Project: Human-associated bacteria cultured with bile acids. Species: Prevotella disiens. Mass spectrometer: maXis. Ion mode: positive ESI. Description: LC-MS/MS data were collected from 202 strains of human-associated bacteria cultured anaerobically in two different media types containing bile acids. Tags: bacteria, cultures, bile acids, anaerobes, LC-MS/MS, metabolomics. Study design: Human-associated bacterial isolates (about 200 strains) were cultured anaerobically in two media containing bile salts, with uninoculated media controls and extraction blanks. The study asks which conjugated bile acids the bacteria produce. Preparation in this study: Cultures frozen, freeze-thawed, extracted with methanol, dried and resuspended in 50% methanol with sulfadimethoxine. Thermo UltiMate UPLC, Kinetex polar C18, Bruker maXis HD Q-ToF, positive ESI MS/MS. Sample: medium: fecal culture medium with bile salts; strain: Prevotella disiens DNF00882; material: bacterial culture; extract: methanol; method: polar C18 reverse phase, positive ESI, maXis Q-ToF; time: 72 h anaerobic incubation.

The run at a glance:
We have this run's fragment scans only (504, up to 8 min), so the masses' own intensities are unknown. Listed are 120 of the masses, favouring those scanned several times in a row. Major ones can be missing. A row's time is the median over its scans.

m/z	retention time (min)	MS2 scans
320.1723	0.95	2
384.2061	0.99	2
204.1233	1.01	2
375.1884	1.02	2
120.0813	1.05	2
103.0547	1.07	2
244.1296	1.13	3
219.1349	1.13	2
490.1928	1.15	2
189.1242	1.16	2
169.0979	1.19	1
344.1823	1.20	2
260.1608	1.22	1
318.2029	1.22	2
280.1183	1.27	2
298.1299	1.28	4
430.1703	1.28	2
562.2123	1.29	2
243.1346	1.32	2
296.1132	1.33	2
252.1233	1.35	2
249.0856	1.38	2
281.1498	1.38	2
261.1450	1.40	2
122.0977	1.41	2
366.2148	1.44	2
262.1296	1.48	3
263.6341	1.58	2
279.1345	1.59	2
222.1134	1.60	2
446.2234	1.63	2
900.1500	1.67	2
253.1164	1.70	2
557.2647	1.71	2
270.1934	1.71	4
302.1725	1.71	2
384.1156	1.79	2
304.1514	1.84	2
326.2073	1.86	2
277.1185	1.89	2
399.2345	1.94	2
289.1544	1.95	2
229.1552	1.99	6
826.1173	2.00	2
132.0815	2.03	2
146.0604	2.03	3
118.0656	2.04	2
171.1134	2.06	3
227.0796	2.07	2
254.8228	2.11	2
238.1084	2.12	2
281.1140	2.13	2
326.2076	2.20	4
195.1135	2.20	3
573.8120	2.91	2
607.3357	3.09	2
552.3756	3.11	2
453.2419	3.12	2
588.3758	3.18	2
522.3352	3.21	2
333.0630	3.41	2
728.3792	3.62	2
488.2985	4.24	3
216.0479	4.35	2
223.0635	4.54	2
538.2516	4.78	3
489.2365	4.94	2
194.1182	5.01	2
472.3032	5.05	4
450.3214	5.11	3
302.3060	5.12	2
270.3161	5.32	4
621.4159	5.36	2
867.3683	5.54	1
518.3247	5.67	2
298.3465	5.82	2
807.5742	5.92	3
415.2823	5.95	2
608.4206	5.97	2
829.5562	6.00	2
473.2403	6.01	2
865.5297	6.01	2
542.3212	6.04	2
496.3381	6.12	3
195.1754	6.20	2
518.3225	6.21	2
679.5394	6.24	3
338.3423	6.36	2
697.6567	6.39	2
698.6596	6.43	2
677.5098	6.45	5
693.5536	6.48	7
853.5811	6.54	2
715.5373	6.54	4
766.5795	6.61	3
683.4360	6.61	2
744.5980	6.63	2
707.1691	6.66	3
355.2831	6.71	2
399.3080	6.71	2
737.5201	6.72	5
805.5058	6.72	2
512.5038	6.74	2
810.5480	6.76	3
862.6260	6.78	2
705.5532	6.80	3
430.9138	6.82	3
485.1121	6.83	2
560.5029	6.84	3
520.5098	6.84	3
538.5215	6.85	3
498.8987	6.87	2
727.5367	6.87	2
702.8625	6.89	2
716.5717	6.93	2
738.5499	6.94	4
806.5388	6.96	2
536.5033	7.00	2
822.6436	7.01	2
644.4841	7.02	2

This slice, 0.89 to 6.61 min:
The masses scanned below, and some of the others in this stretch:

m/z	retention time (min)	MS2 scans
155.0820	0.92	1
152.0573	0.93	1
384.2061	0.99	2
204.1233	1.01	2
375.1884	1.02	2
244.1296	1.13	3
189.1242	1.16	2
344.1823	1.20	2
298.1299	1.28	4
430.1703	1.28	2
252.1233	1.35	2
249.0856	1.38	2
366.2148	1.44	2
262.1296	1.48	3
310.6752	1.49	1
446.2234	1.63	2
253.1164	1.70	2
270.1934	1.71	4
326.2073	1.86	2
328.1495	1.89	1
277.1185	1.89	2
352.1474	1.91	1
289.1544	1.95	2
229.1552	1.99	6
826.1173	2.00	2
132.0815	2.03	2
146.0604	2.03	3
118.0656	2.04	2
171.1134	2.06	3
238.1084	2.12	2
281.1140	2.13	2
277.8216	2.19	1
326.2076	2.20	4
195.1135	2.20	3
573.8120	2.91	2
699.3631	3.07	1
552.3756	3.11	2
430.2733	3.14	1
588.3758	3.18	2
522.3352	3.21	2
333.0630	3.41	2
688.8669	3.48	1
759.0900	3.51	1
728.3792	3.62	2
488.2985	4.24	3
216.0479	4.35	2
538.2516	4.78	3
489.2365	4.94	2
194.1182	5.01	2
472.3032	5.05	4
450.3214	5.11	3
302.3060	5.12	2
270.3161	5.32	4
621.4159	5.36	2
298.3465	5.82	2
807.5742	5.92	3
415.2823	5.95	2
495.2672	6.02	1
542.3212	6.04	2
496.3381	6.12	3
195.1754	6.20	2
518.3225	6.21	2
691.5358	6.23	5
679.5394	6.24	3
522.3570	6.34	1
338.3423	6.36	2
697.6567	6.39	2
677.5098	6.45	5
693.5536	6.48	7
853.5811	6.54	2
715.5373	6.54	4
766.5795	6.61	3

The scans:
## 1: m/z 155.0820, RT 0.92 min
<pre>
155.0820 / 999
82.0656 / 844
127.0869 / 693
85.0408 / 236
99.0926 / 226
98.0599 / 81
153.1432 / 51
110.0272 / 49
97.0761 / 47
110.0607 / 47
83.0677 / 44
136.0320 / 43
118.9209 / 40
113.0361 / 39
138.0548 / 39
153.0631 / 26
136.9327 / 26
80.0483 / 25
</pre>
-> Ion formula C7H11N2O2+; adduct and structure open. Confidence 1.00.
Peak assignments: 155.0820: C7H11N2O2+ precursor; 138.0548: C7H8NO2+; 127.0869: C6H11N2O+; 113.0361: C4H5N2O2+; 110.0607: C6H8NO+; 99.0926: C5H11N2+; 98.0599: C5H8NO+; 97.0761: C5H9N2+; 85.0408: C3H5N2O+; 82.0656: C5H8N+

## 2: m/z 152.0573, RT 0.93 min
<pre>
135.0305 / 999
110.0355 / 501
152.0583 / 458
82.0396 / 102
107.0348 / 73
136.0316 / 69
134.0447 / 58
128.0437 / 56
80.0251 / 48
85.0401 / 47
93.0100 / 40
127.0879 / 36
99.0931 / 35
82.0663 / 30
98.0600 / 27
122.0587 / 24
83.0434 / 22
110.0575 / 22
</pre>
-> Formula C5H5N5O, ion [M+H]+. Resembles guanine (c12nc[nH]c1c(=O)nc(N)[nH]2) but not peak for peak; possibly an isomer. Could also be Isoguanine (Nc1nc(=O)[nH]c2nc[nH]c12).
Peak assignments: 152.0583: C5H6N5O+ precursor; 135.0305: C5H3N4O+; 110.0355: C4H4N3O+

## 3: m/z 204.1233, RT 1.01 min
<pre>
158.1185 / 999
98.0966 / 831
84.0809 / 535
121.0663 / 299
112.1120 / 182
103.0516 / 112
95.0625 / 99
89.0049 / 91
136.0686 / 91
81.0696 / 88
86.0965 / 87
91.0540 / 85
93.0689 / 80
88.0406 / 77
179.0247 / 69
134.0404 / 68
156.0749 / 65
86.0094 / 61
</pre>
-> Ion formula C9H18NO4+; adduct and structure open. Confidence 1.00. Likely class: Carboxylic acids and derivatives.
Peak assignments: 158.1185: C8H16NO2+; 121.0663: C8H9O+; 112.1120: C7H14N+; 98.0966: C6H12N+; 91.0540: C7H7+; 88.0406: C3H6NO2+; 86.0965: C5H12N+; 84.0809: C5H10N+; 81.0696: C6H9+

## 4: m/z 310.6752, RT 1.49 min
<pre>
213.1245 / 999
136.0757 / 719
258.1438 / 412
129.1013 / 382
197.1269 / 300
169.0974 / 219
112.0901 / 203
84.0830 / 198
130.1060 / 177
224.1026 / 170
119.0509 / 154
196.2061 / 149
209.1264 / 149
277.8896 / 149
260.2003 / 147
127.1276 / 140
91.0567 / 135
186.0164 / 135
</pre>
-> Unknown.

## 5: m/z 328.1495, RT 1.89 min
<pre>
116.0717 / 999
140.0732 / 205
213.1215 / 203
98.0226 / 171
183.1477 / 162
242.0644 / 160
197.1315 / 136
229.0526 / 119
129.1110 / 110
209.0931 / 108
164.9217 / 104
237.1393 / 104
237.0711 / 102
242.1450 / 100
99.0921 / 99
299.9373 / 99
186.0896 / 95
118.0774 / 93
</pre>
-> By mass alone: 116.0717 C5H10NO2+, 99.0921 C5H11N2+.

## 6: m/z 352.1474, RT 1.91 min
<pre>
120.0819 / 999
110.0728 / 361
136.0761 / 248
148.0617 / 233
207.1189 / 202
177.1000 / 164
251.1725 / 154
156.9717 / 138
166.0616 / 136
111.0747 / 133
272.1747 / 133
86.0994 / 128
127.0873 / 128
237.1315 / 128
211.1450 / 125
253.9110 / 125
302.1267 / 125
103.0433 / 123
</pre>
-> By mass alone: 120.0819 C8H10N+.

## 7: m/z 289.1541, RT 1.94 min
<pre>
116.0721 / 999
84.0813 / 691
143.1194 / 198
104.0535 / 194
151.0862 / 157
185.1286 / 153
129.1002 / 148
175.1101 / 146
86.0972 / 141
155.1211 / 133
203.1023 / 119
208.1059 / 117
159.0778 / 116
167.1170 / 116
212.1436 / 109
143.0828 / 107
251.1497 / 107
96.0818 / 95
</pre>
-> Likely formula C16H20N2O3 ([M+H]+, ion C16H21N2O3+). A better scan would help confirm this. Confidence 0.74.
Peak assignments: 212.1436: C15H18N+; 185.1286: C9H17N2O2+; 159.0778: C6H11N2O3+; 151.0862: C8H11N2O+; 143.1194: C7H15N2O+; 143.0828: C6H11N2O2+; 116.0721: C5H10NO2+; 96.0818: C6H10N+; 86.0972: C5H12N+; 84.0813: C5H10N+

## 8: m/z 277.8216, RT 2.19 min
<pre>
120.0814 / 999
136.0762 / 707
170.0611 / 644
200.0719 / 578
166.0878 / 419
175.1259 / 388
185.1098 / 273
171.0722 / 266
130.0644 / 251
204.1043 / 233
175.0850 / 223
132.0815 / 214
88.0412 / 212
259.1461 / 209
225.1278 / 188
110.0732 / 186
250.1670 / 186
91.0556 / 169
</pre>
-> Not annotated.

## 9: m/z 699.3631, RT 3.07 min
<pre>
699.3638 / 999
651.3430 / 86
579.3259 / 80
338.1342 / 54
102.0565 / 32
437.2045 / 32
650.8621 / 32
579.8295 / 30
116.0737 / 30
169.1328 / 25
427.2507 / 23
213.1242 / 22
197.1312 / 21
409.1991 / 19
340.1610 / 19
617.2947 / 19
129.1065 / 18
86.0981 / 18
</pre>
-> No annotation.

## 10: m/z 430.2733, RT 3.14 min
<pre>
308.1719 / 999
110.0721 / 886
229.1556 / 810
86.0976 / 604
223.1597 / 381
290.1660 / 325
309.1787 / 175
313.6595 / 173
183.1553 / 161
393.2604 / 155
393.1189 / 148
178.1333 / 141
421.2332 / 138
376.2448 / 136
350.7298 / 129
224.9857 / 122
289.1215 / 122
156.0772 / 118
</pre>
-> By mass alone: 86.0976 C5H12N+.

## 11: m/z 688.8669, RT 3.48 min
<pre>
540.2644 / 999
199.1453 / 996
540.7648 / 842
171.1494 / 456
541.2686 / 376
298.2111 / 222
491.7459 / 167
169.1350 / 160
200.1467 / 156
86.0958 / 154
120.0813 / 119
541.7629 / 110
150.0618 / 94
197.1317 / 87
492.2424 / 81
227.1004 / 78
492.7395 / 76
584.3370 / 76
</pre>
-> By mass alone: 169.1350 C9H17N2O+, 120.0813 C8H10N+, 86.0958 C5H12N+.

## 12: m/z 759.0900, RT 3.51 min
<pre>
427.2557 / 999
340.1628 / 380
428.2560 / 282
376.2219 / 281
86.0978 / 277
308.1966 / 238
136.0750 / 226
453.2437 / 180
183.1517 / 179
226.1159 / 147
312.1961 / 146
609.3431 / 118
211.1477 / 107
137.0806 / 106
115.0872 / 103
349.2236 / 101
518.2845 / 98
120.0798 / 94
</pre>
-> By mass alone: 115.0872 C5H11N2O+, 86.0978 C5H12N+.

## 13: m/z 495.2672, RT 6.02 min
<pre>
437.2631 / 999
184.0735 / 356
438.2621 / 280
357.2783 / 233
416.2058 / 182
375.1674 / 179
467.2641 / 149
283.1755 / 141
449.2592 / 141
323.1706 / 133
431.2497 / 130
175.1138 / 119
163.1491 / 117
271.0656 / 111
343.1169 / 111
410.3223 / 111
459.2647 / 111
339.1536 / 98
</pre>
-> Losses from the precursor: CH2O2 + H2O to 431.2497. By mass alone: 163.1491 C12H19+.

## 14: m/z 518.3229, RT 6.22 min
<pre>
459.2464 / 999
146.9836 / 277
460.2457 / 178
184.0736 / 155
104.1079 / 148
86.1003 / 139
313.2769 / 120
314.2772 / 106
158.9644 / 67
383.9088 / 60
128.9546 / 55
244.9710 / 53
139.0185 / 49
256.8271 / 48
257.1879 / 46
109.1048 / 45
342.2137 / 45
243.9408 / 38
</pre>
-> [M+Na]+ of LPC 16:0, C24H50NO7P. Confidence 0.91.
Peak assignments: 460.2457: C20H40NNaO7P+; 459.2464: C21H41NaO7P+; 146.9836: C4H4O4P+; 104.1079: C5H14NO+

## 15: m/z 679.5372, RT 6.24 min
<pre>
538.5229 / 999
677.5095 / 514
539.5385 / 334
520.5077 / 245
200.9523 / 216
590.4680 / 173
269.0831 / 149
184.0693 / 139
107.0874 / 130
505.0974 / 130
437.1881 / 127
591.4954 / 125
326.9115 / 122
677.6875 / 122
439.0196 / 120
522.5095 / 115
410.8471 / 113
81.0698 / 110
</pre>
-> Ion formula C36H76N2O7P+; adduct and structure open. A better scan would help confirm this.

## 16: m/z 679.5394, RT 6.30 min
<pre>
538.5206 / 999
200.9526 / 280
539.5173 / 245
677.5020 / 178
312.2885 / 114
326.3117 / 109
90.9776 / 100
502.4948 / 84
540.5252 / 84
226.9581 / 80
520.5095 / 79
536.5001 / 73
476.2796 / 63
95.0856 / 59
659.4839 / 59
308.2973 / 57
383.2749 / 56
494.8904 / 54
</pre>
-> Ion formula probably C36H76N2O7P+. Confidence 0.54. Likely class: Organic phosphoric acids and derivatives.
Peak assignments: 539.5173: C33H67N2O3+; 538.5206: C34H68NO3+; 520.5095: C34H66NO2+; 312.2885: C19H38NO2+; 308.2973: C20H38NO+; 95.0856: C7H11+

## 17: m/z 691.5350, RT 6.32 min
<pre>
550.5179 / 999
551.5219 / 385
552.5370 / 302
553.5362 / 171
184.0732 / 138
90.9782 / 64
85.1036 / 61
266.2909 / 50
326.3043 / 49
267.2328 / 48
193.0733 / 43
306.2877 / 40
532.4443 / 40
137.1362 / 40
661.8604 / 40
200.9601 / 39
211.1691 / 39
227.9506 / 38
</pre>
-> Ion formula probably C37H76N2O7P+. Confidence 0.59.
Peak assignments: 552.5370: C35H70NO3+; 550.5179: C35H68NO3+; 326.3043: C20H40NO2+; 267.2328: C17H31O2+; 193.0733: C6H14N2O3P+; 184.0732: C5H15NO4P+

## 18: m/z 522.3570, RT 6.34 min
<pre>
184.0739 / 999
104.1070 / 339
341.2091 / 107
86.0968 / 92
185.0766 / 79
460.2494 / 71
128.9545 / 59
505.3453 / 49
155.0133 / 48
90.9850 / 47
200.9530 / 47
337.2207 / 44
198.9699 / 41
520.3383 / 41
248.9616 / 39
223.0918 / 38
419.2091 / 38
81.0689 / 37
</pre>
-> Level 3: LPC 18:1 | C26H52NO7P | [M+H]+.
Peak assignments: 341.2091: C15H34O6P+; 184.0739: C5H15NO4P+; 104.1070: C5H14NO+; 86.0968: C5H12N+

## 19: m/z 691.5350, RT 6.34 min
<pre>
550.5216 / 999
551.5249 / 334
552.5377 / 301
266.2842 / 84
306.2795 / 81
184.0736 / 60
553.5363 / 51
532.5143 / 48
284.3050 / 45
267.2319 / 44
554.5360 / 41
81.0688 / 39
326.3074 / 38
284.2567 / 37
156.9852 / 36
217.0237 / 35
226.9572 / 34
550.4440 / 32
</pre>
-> Ion formula probably C37H76N2O7P+. Confidence 0.59.
Peak assignments: 552.5377: C35H70NO3+; 550.5216: C35H68NO3+; 306.2795: C20H36NO+; 267.2319: C17H31O2+; 266.2842: C18H36N+; 184.0736: C5H15NO4P+

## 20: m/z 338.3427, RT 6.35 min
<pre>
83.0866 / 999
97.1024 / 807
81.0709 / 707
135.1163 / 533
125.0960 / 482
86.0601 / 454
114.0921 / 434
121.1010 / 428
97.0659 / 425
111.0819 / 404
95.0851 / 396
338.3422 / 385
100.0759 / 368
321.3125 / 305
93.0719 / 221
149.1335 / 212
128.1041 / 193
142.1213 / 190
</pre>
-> Likely formula C22H43NO ([M+H]+, ion C22H44NO+). Confidence 0.94.
Peak assignments: 338.3422: C22H44NO+ precursor; 149.1335: C11H17+; 135.1163: C10H15+; 125.0960: C8H13O+; 121.1010: C9H13+; 114.0921: C6H12NO+; 111.0819: C7H11O+; 100.0759: C5H10NO+; 97.1024: C7H13+; 97.0659: C6H9O+; 95.0851: C7H11+; 86.0601: C4H8NO+; 83.0866: C6H11+; 81.0709: C6H9+

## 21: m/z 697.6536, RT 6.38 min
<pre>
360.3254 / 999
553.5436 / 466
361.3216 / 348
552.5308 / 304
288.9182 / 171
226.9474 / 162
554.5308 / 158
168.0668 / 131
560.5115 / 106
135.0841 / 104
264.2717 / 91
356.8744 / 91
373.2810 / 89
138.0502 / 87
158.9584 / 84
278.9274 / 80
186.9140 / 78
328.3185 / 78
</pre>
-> Appears at about the same time as scan 20, and the two masses fit one molecule, C22H43NO, as [M+H]+ there and [2M+Na]+ here. So this ion is probably C44H86N2NaO2+.
Peak assignments: 554.5308: C36H69NNaO+; 553.5436: C36H70N2Na+; 373.2810: C21H38N2NaO2+

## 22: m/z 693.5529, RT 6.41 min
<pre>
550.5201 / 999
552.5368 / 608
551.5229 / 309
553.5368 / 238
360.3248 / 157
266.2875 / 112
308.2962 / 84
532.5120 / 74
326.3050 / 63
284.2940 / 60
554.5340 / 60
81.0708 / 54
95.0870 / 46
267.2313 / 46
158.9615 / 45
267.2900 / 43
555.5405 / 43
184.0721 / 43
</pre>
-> A weak lead: PE-Cer 35:0;O3, C37H77N2O7P, [M+H]+. Confidence 0.93.
Peak assignments: 552.5368: C35H70NO3+; 550.5201: C35H68NO3+; 532.5120: C35H66NO2+; 326.3050: C20H40NO2+; 308.2962: C20H38NO+; 284.2940: C18H38NO+; 267.2313: C17H31O2+; 95.0870: C7H11+; 81.0708: C6H9+

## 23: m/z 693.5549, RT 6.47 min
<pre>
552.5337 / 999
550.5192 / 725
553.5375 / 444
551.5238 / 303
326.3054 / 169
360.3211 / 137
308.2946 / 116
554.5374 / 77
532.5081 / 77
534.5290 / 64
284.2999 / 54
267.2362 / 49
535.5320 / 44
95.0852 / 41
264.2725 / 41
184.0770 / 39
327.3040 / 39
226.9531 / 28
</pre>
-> A weak lead: PE-Cer 35:0;O3, C37H77N2O7P, [M+H]+. Confidence 0.95.
Peak assignments: 552.5337: C35H70NO3+; 550.5192: C35H68NO3+; 534.5290: C35H68NO2+; 532.5081: C35H66NO2+; 326.3054: C20H40NO2+; 308.2946: C20H38NO+; 95.0852: C7H11+

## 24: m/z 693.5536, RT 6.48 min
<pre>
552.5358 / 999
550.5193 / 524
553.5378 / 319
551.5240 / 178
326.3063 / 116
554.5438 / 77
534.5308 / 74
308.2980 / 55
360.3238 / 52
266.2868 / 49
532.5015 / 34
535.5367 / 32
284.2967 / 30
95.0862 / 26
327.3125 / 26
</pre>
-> A weak lead: PE-Cer 35:0;O3, C37H77N2O7P, [M+H]+. Confidence 0.97.
Peak assignments: 552.5358: C35H70NO3+; 550.5193: C35H68NO3+; 326.3063: C20H40NO2+; 308.2980: C20H38NO+; 266.2868: C18H36N+

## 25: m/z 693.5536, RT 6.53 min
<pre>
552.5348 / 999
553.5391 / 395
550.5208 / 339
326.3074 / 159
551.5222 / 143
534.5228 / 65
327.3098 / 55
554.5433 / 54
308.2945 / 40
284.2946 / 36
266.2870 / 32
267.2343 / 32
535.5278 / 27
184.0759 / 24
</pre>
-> A weak lead: PE-Cer 35:0;O3, C37H77N2O7P, [M+H]+. Confidence 0.98.
Peak assignments: 552.5348: C35H70NO3+; 550.5208: C35H68NO3+; 534.5228: C35H68NO2+; 326.3074: C20H40NO2+; 308.2945: C20H38NO+

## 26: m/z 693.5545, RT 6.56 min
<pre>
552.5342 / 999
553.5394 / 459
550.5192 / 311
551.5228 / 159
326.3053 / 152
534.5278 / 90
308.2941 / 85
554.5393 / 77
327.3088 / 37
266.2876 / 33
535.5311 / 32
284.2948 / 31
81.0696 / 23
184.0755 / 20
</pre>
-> A weak lead: PE-Cer 35:0;O3, C37H77N2O7P, [M+H]+. Confidence 0.98.
Peak assignments: 552.5342: C35H70NO3+; 550.5192: C35H68NO3+; 534.5278: C35H68NO2+; 326.3053: C20H40NO2+; 308.2941: C20H38NO+

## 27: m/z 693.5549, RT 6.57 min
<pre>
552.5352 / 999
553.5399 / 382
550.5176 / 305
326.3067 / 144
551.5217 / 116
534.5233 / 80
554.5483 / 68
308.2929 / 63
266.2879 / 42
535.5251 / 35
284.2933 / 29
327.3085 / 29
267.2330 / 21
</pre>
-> A weak lead: PE-Cer 35:0;O3, C37H77N2O7P, [M+H]+. Confidence 0.98.
Peak assignments: 552.5352: C35H70NO3+; 550.5176: C35H68NO3+; 534.5233: C35H68NO2+; 326.3067: C20H40NO2+

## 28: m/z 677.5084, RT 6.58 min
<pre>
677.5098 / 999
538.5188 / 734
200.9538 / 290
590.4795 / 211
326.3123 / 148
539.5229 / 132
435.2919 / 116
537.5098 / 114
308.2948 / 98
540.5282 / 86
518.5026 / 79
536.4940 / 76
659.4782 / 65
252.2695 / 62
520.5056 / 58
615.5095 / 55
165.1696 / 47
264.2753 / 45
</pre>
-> Likely formula C37H70N2O7 ([M+Na]+, ion C37H70N2NaO7+). Another ion of the same compound would help confirm this. Confidence 0.82.
Peak assignments: 677.5098: C37H70N2NaO7+ precursor; 615.5095: C36H68N2NaO4+; 538.5188: C34H68NO3+; 537.5098: C35H66N2Na+; 520.5056: C32H67NNaO2+; 252.2695: C17H34N+

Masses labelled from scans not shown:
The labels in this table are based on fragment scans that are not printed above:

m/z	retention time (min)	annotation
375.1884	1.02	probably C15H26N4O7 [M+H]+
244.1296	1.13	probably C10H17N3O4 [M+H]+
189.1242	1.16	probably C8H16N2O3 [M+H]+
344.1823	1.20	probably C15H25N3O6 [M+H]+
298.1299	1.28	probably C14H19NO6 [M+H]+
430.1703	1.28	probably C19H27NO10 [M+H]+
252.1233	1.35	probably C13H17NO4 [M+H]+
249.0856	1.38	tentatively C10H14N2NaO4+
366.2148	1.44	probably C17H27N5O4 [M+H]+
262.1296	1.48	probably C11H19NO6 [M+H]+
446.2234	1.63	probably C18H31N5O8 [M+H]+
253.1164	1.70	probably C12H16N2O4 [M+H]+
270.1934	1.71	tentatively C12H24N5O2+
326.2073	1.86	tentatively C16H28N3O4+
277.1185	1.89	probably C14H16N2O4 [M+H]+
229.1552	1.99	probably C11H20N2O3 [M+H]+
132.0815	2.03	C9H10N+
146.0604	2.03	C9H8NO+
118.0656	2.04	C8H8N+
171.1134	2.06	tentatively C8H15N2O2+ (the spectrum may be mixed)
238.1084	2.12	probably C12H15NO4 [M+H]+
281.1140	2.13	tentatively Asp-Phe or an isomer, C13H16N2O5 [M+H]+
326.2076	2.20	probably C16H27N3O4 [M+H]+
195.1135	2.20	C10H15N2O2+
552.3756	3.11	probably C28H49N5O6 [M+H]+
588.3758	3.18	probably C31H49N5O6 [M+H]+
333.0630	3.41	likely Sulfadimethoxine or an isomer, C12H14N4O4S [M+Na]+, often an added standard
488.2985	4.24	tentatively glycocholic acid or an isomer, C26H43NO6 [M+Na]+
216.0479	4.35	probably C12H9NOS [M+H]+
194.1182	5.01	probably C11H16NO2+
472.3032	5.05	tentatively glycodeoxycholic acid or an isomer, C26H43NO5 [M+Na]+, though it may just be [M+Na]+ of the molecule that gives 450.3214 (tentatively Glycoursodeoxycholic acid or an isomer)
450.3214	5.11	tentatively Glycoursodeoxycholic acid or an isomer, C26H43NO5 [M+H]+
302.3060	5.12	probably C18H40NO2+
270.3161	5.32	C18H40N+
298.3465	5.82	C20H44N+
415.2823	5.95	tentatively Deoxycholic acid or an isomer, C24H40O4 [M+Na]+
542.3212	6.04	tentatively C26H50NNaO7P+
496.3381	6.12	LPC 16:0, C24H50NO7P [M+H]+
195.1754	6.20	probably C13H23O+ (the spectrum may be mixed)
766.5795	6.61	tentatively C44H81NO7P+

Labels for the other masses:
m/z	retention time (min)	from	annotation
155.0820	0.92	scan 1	C7H11N2O2+
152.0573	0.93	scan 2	tentatively guanine or an isomer, C5H5N5O [M+H]+
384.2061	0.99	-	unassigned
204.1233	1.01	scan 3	C9H18NO4+
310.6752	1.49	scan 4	unassigned
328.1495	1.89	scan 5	unassigned
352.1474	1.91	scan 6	unassigned
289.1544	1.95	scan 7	probably C16H20N2O3 [M+H]+
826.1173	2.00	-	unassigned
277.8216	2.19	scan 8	unassigned
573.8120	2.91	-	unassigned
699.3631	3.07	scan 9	unassigned
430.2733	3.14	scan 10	unassigned
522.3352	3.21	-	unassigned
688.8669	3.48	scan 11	unassigned
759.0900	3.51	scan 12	unassigned
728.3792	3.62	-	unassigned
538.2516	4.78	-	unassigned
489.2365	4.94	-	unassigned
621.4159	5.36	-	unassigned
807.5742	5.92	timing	probably [2M+Na]+ of the molecule that gives 415.2823 (tentatively Deoxycholic acid or an isomer)
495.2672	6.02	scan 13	unassigned
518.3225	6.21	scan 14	LPC 16:0, C24H50NO7P [M+Na]+
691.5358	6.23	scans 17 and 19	tentatively C37H76N2O7P+
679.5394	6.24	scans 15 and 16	probably C36H76N2O7P+
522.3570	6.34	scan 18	LPC 18:1, C26H52NO7P [M+H]+
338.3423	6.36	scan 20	probably C22H43NO [M+H]+
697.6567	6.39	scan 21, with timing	probably [2M+Na]+ of the molecule that gives 338.3423 (C22H43NO)
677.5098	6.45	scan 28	probably C37H70N2O7 [M+Na]+
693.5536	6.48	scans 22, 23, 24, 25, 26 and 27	tentatively PE-Cer 35:0;O3, C37H77N2O7P [M+H]+
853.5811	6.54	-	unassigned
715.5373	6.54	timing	probably [M+Na]+ of the molecule that gives 693.5536 (tentatively PE-Cer 35:0;O3)

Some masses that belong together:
- At 5.95 min, 2 masses probably come from one molecule, tentatively Deoxycholic acid or an isomer (C24H40O4): 415.2823 [M+Na]+ and 807.5742 [2M+Na]+.
- At 6.36 min, 2 masses probably come from one molecule, C22H43NO: 338.3423 [M+H]+ and 697.6567 [2M+Na]+.
- At 6.48 min, 2 masses probably come from one molecule, tentatively PE-Cer 35:0;O3 (C37H77N2O7P): 693.5536 [M+H]+ and 715.5373 [M+Na]+.